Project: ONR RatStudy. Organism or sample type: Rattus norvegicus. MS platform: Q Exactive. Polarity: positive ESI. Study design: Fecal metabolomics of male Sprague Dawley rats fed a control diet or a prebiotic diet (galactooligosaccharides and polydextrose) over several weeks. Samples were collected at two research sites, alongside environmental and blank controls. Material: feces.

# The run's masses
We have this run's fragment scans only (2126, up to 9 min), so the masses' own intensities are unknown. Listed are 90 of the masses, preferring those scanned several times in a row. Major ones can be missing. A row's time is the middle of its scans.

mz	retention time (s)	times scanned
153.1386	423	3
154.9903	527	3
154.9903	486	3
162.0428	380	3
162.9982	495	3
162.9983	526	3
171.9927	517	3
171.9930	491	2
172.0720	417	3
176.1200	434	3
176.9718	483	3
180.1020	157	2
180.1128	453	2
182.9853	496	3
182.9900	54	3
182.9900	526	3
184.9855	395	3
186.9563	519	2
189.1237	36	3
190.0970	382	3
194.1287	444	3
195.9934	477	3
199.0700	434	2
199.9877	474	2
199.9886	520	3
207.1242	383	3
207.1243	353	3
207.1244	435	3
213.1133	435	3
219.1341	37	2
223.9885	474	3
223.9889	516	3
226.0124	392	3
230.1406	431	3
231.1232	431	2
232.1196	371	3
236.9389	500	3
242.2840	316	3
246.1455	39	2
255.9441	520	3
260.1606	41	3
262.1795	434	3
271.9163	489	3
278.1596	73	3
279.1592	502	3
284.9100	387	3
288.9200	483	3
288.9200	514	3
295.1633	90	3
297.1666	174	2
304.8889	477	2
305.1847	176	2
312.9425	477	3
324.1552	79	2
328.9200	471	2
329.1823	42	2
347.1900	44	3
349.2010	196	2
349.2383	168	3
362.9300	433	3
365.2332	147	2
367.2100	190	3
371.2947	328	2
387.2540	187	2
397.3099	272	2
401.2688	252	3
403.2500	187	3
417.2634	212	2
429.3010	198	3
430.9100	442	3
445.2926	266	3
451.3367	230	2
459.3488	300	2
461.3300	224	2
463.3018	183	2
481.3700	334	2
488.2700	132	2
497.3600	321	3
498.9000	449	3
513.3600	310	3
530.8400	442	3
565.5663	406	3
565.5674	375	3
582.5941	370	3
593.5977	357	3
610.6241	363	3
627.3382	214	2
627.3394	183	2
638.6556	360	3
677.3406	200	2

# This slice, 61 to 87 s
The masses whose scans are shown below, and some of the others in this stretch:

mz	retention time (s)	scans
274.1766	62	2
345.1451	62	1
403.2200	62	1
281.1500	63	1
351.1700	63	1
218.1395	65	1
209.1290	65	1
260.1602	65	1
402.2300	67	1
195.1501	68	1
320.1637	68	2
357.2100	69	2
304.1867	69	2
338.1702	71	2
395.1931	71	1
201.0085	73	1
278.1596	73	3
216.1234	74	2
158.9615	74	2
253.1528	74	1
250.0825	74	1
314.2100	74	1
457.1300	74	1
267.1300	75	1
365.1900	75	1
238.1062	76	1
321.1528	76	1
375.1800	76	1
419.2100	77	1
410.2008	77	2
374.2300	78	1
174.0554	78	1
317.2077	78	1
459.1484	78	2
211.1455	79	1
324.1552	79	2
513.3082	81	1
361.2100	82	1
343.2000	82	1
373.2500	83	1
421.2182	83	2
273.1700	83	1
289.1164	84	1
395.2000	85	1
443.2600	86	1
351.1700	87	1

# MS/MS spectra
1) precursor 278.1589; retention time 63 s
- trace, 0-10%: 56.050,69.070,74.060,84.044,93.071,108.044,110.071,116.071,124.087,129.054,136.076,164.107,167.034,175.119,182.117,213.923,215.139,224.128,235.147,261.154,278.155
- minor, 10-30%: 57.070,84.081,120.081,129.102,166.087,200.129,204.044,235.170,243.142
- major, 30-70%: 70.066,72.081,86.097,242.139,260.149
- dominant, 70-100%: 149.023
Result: Likely formula C12H23NO6 ([M+H]+, ion C12H24NO6+).
Assigned peaks:
56.050 = C3H6N+
57.070 = C4H9+
70.066 = C4H8N+
72.081 = C4H10N+
84.044 = C4H6NO+
84.081 = C5H10N+
86.097 = C5H12N+
116.071 = C5H10NO2+
120.081 = C8H10N+
136.076 = C8H10NO+
149.023 = C8H5O3+
164.107 = C10H14NO+
166.087 = C9H12NO2+
182.117 = C10H16NO2+
200.129 = C10H18NO3+
224.128 = C12H18NO3+
242.139 = C12H20NO4+
260.149 = C12H22NO5+

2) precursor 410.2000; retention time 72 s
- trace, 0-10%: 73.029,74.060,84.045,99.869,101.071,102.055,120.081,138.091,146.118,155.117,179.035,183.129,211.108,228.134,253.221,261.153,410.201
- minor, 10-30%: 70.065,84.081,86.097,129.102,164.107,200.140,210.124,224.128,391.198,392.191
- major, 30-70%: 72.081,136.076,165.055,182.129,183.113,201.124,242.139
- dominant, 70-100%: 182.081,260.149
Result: Precursor loses H2O to 392.191. Small ions: 120.081 C8H10N+, 102.055 C4H8NO2+, 101.071 C4H9N2O+, 86.097 C5H12N+, 84.081 C5H10N+, 84.045 C4H6NO+, 74.060 C3H8NO+, 73.029 C3H5O2+, 72.081 C4H10N+, 70.065 C4H8N+. No confident formula. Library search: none.

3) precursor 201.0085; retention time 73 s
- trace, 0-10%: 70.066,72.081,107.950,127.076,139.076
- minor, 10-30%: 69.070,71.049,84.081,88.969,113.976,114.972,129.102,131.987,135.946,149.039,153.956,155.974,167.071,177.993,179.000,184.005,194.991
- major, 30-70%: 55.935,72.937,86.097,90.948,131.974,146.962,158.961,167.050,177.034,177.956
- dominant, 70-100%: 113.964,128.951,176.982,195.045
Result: Likely inorganic or metal-containing ion.

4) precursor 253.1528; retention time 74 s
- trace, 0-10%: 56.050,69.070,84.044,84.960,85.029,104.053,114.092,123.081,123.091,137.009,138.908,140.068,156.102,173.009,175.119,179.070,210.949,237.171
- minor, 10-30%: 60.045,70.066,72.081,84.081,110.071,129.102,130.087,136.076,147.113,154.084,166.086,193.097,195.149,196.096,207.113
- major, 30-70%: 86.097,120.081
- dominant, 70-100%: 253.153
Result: Best ion formula, uncertain: C11H22N2NaO3+.
Assigned peaks:
56.050 = C3H6N+
60.045 = C2H6NO+
69.070 = C5H9+
70.066 = C4H8N+
72.081 = C4H10N+
84.044 = C4H6NO+
84.081 = C5H10N+
85.029 = C4H5O2+
86.097 = C5H12N+
114.092 = C6H12NO+
120.081 = C8H10N+
123.081 = C8H11O+
123.091 = C7H11N2+
129.102 = C6H13N2O+
130.087 = C6H12NO2+
136.076 = C8H10NO+
140.068 = C5H11NNaO2+
147.113 = C6H15N2O2+
154.084 = C6H13NNaO2+
156.102 = C8H14NO2+
166.086 = C9H12NO2+
195.149 = C11H19N2O+
253.153 = C11H22N2NaO3+ (precursor)

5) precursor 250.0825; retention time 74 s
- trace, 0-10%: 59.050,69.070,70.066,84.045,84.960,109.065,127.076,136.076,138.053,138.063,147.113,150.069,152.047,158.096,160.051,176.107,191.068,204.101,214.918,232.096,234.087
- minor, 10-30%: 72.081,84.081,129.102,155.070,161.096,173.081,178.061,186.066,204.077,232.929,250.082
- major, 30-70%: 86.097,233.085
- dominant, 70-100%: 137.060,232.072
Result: Likely formula C11H11N3O4 ([M+H]+, ion C11H12N3O4+).
Assigned peaks:
59.050 = C3H7O+
70.066 = C4H8N+
84.045 = C4H6NO+
109.065 = C7H9O+
136.076 = C8H10NO+
137.060 = C8H9O2+
155.070 = C8H11O3+
160.051 = C8H6N3O+
178.061 = C8H8N3O2+
186.066 = C10H8N3O+
204.077 = C10H10N3O2+
232.072 = C11H10N3O3+
250.082 = C11H12N3O4+ (precursor)

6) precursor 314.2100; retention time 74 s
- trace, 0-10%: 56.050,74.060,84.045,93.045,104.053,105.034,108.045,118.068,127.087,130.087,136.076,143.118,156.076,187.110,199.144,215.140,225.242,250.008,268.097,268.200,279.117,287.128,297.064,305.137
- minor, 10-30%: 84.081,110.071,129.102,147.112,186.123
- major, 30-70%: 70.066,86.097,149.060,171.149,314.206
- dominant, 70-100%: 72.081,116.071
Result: Likely formula C15H27N3O4 ([M+H]+, ion C15H28N3O4+).
Assigned peaks:
56.050 = C3H6N+
70.066 = C4H8N+
72.081 = C4H10N+
74.060 = C3H8NO+
84.045 = C4H6NO+
84.081 = C5H10N+
86.097 = C5H12N+
105.034 = C7H5O+
110.071 = C5H8N3+
116.071 = C5H10NO2+
127.087 = C6H11N2O+
129.102 = C6H13N2O+
130.087 = C6H12NO2+
136.076 = C8H10NO+
143.118 = C7H15N2O+
147.112 = C6H15N2O2+
149.060 = C9H9O2+
156.076 = C6H10N3O2+
171.149 = C9H19N2O+
186.123 = C8H16N3O2+
199.144 = C10H19N2O2+
215.140 = C10H19N2O3+
314.206 = C15H28N3O4+ (precursor)

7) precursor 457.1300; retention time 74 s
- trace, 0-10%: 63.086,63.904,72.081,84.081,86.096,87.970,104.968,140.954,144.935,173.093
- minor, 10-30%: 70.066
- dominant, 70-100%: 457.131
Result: Small ions: 86.096 C5H12N+, 84.081 C5H10N+, 72.081 C4H10N+, 70.066 C4H8N+. No confident formula. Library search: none.

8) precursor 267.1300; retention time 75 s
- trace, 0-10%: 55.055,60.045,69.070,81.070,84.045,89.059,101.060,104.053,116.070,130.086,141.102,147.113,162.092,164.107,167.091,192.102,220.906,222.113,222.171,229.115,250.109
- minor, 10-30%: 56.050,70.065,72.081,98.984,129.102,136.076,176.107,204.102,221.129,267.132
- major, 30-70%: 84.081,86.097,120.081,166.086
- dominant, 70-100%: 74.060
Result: Small ions: 147.113 C6H15N2O2+, 116.070 C5H10NO2+, 86.097 C5H12N+, 84.081 C5H10N+, 84.045 C4H6NO+, 74.060 C3H8NO+, 72.081 C4H10N+, 70.065 C4H8N+, 60.045 C2H6NO+, 56.050 C3H6N+, 55.055 C4H7+. No confident formula. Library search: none.

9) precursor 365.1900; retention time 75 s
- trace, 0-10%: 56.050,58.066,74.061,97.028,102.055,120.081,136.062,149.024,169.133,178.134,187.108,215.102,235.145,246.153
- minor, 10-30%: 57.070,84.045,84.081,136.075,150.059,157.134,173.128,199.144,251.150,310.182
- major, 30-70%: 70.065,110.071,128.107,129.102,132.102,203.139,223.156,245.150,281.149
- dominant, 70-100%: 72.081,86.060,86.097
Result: Likely formula C15H28N2O8 ([M+H]+, ion C15H29N2O8+). A better scan would help confirm this.
Assigned peaks:
56.050 = C3H6N+
57.070 = C4H9+
58.066 = C3H8N+
70.065 = C4H8N+
72.081 = C4H10N+
74.061 = C3H8NO+
84.045 = C4H6NO+
84.081 = C5H10N+
86.060 = C4H8NO+
86.097 = C5H12N+
97.028 = C5H5O2+
102.055 = C4H8NO2+
120.081 = C8H10N+
128.107 = C7H14NO+
129.102 = C6H13N2O+
132.102 = C6H14NO2+
136.075 = C8H10NO+
149.024 = C8H5O3+
157.134 = C8H17N2O+
169.133 = C9H17N2O+
173.128 = C8H17N2O2+
187.108 = C8H15N2O3+
199.144 = C10H19N2O2+
203.139 = C9H19N2O3+
215.102 = C9H15N2O4+
223.156 = C13H21NO2+•
235.145 = C13H19N2O2+
245.150 = C11H21N2O4+
251.150 = C11H23O6+
281.149 = C14H21N2O4+

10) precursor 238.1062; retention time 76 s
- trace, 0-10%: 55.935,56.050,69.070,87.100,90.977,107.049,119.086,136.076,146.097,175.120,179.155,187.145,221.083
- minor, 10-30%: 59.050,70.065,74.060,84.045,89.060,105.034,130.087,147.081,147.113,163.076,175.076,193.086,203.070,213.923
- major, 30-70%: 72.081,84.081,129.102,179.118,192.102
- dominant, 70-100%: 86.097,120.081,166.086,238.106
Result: Best ion formula, uncertain: C10H17NNaO4+. A better scan would help confirm this.
Assigned peaks:
56.050 = C3H6N+
59.050 = C3H7O+
69.070 = C5H9+
70.065 = C4H8N+
72.081 = C4H10N+
74.060 = C3H8NO+
84.045 = C4H6NO+
84.081 = C5H10N+
86.097 = C5H12N+
89.060 = C4H9O2+
105.034 = C7H5O+
107.049 = C7H7O+
119.086 = C9H11+
120.081 = C8H10N+
130.087 = C6H12NO2+
136.076 = C8H10NO+
146.097 = C10H12N+
147.081 = C10H11O+
163.076 = C10H11O2+
166.086 = C9H12NO2+
238.106 = C10H17NNaO4+ (precursor)

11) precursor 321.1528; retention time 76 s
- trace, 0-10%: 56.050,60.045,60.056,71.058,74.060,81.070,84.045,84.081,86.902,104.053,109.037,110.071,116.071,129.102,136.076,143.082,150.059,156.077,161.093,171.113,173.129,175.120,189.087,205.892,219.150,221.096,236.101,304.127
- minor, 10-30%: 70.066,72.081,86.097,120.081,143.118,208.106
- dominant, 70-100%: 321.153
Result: Precursor loses NH3 to 304.127. Small ions: 120.081 C8H10N+, 116.071 C5H10NO2+, 86.097 C5H12N+, 84.081 C5H10N+, 84.045 C4H6NO+, 74.060 C3H8NO+, 72.081 C4H10N+, 70.066 C4H8N+, 60.045 C2H6NO+, 56.050 C3H6N+. No confident formula. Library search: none.

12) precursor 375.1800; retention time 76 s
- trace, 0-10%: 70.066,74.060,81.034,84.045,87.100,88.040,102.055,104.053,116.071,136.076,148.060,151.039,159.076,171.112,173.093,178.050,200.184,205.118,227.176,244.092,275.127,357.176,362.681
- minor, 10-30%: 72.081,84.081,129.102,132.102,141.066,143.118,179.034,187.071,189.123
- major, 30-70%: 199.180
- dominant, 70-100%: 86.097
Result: Small ions: 159.076 C6H11N2O3+, 141.066 C6H9N2O2+, 86.097 C5H12N+, 84.081 C5H10N+, 72.081 C4H10N+, 70.066 C4H8N+. No confident formula. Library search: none.

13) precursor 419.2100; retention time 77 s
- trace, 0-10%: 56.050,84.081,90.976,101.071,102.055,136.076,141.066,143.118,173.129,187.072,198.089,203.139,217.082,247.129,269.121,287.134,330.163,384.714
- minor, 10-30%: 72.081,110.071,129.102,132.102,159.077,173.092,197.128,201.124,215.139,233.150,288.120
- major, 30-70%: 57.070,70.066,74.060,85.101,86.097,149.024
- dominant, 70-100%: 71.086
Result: Small ions: 102.055 C4H8NO2+, 101.071 C4H9N2O+, 86.097 C5H12N+, 85.101 C6H13+, 84.081 C5H10N+, 74.060 C3H8NO+, 72.081 C4H10N+, 71.086 C5H11+, 70.066 C4H8N+, 57.070 C4H9+, 56.050 C3H6N+. No confident formula. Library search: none.

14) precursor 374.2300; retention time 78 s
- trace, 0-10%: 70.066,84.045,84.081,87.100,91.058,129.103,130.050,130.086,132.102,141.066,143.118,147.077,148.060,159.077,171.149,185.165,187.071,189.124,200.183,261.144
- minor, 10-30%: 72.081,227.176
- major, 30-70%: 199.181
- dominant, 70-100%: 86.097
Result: Tentatively Ile-Ile-Glu, CCC(C)C(N)C(=O)NC(C(=O)NC(CCC(=O)O)C(=O)O)C(C)CC or a related isomer (C17H31N3O6, [M+H]+).
Possible structures for C17H31N3O6 [M+H]+ (probability):
Ile-Ile-Glu, CCC(C)C(N)C(=O)NC(C(=O)NC(CCC(=O)O)C(=O)O)C(C)CC 0.16
Leu-Leu-Glu, CC(C)CC(N)C(=O)NC(CC(C)C)C(=O)NC(CCC(=O)O)C(=O)O 0.10
Ile-Leu-Glu, CCC(C)C(N)C(=O)NC(CC(C)C)C(=O)NC(CCC(=O)O)C(=O)O 0.07
Leu-Ile-Glu, CCC(C)C(NC(=O)C(N)CC(C)C)C(=O)NC(CCC(=O)O)C(=O)O 0.05
none of these 0.62
Assigned peaks:
70.066 = C4H8N+
72.081 = C4H10N+
84.045 = C4H6NO+
84.081 = C5H10N+
86.097 = C5H12N+
129.103 = C6H13N2O+
130.050 = C5H8NO3+
132.102 = C6H14NO2+
141.066 = C6H9N2O2+
143.118 = C7H15N2O+
147.077 = C5H11N2O3+
148.060 = C5H10NO4+
159.077 = C6H11N2O3+
185.165 = C10H21N2O+
187.071 = C7H11N2O4+
189.124 = C8H17N2O3+
199.181 = C11H23N2O+
227.176 = C12H23N2O2+
261.144 = C11H21N2O5+

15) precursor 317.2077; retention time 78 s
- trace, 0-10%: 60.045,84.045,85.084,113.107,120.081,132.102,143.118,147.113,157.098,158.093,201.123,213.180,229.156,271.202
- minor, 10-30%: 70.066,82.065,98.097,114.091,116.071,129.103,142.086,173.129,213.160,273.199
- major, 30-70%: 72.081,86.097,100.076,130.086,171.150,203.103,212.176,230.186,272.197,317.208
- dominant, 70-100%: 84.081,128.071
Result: Likely formula C15H28N2O5 ([M+H]+, ion C15H29N2O5+). A better scan would help confirm this.
Assigned peaks:
60.045 = C2H6NO+
70.066 = C4H8N+
72.081 = C4H10N+
82.065 = C5H8N+
84.045 = C4H6NO+
84.081 = C5H10N+
86.097 = C5H12N+
98.097 = C6H12N+
100.076 = C5H10NO+
113.107 = C6H13N2+
114.091 = C6H12NO+
116.071 = C5H10NO2+
120.081 = C8H10N+
128.071 = C6H10NO2+
129.103 = C6H13N2O+
130.086 = C6H12NO2+
132.102 = C6H14NO2+
142.086 = C7H12NO2+
143.118 = C7H15N2O+
147.113 = C6H15N2O2+
157.098 = C7H13N2O2+
171.150 = C9H19N2O+
173.129 = C8H17N2O2+
201.123 = C9H17N2O3+
203.103 = C8H15N2O4+
213.160 = C11H21N2O2+
229.156 = C11H21N2O3+
271.202 = C14H27N2O3+
317.208 = C15H29N2O5+ (precursor)

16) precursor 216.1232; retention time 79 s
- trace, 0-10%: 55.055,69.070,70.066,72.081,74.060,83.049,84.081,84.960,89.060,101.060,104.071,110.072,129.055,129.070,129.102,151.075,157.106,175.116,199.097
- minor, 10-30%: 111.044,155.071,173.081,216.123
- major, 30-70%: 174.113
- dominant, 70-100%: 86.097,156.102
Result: Likely formula C10H17NO4 ([M+H]+, ion C10H18NO4+).
Assigned peaks:
69.070 = C5H9+
72.081 = C4H10N+
74.060 = C3H8NO+
84.081 = C5H10N+
86.097 = C5H12N+
101.060 = C5H9O2+
104.071 = C4H10NO2+
111.044 = C6H7O2+
155.071 = C8H11O3+
156.102 = C8H14NO2+
173.081 = C8H13O4+
174.113 = C8H16NO3+
216.123 = C10H18NO4+ (precursor)

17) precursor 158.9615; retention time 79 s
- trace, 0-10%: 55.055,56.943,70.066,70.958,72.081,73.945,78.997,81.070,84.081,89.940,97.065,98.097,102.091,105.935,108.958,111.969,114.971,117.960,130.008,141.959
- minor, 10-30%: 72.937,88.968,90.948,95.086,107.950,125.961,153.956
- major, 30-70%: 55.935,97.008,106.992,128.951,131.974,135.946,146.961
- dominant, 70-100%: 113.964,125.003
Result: Likely salt cluster ion.

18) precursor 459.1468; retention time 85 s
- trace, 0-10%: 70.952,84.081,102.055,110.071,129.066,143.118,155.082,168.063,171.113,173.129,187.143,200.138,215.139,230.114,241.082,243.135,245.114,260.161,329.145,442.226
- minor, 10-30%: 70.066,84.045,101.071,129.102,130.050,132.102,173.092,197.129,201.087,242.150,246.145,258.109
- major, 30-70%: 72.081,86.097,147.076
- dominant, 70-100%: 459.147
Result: Small ions: 173.092 C7H13N2O3+, 147.076 C5H11N2O3+, 130.050 C5H8NO3+, 102.055 C4H8NO2+, 101.071 C4H9N2O+, 86.097 C5H12N+, 84.081 C5H10N+, 84.045 C4H6NO+, 72.081 C4H10N+, 70.066 C4H8N+. Candidate ion formulas, none certain: C15H27N2O14+, score 0.13. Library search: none.

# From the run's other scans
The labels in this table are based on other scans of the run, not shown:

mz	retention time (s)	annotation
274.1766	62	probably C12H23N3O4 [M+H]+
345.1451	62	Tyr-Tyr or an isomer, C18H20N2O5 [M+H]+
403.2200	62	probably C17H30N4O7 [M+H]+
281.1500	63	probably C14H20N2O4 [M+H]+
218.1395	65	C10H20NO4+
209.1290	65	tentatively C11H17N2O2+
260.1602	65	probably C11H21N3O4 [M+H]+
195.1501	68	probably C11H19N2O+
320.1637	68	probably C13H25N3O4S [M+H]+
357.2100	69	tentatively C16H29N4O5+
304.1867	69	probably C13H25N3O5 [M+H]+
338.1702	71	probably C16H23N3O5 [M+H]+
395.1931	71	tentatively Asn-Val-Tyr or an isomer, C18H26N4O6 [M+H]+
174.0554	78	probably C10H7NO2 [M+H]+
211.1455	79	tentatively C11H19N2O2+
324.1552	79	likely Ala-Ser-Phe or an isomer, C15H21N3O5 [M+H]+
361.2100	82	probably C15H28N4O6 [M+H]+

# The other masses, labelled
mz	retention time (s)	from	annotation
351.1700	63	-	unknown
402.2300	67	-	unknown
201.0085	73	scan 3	probably an inorganic or metal-containing ion
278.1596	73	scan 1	probably C12H23NO6 [M+H]+
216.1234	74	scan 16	probably C10H17NO4 [M+H]+
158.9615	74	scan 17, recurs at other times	probably a salt cluster ion (perhaps background, or a peak's tail)
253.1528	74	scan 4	tentatively C11H22N2NaO3+
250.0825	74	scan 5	probably C11H11N3O4 [M+H]+
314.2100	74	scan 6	probably C15H27N3O4 [M+H]+
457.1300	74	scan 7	unknown
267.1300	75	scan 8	unknown
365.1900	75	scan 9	probably C15H28N2O8 [M+H]+
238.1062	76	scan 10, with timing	probably [M+Na]+ of the molecule that gives 216.1234 (C10H17NO4)
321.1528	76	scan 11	unknown
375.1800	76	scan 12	unknown
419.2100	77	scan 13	unknown
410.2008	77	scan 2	unknown
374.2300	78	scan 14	tentatively Ile-Ile-Glu or an isomer, C17H31N3O6 [M+H]+
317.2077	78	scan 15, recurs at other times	probably C15H28N2O5 [M+H]+ (perhaps background, or a peak's tail)
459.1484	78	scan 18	unknown
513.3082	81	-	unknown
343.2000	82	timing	probably [M+H-H2O]+ of the molecule that gives 361.2100 (C15H28N4O6)
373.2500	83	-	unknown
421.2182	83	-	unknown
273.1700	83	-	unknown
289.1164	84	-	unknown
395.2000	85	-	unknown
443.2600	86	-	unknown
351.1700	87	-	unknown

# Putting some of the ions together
- At 74 s, 2 masses probably come from one molecule, C10H17NO4: 216.1234 [M+H]+ and 238.1062 [M+Na]+.
- At 82 s, 2 masses probably come from one molecule, C15H28N4O6: 361.2100 [M+H]+ and 343.2000 [M+H-H2O]+.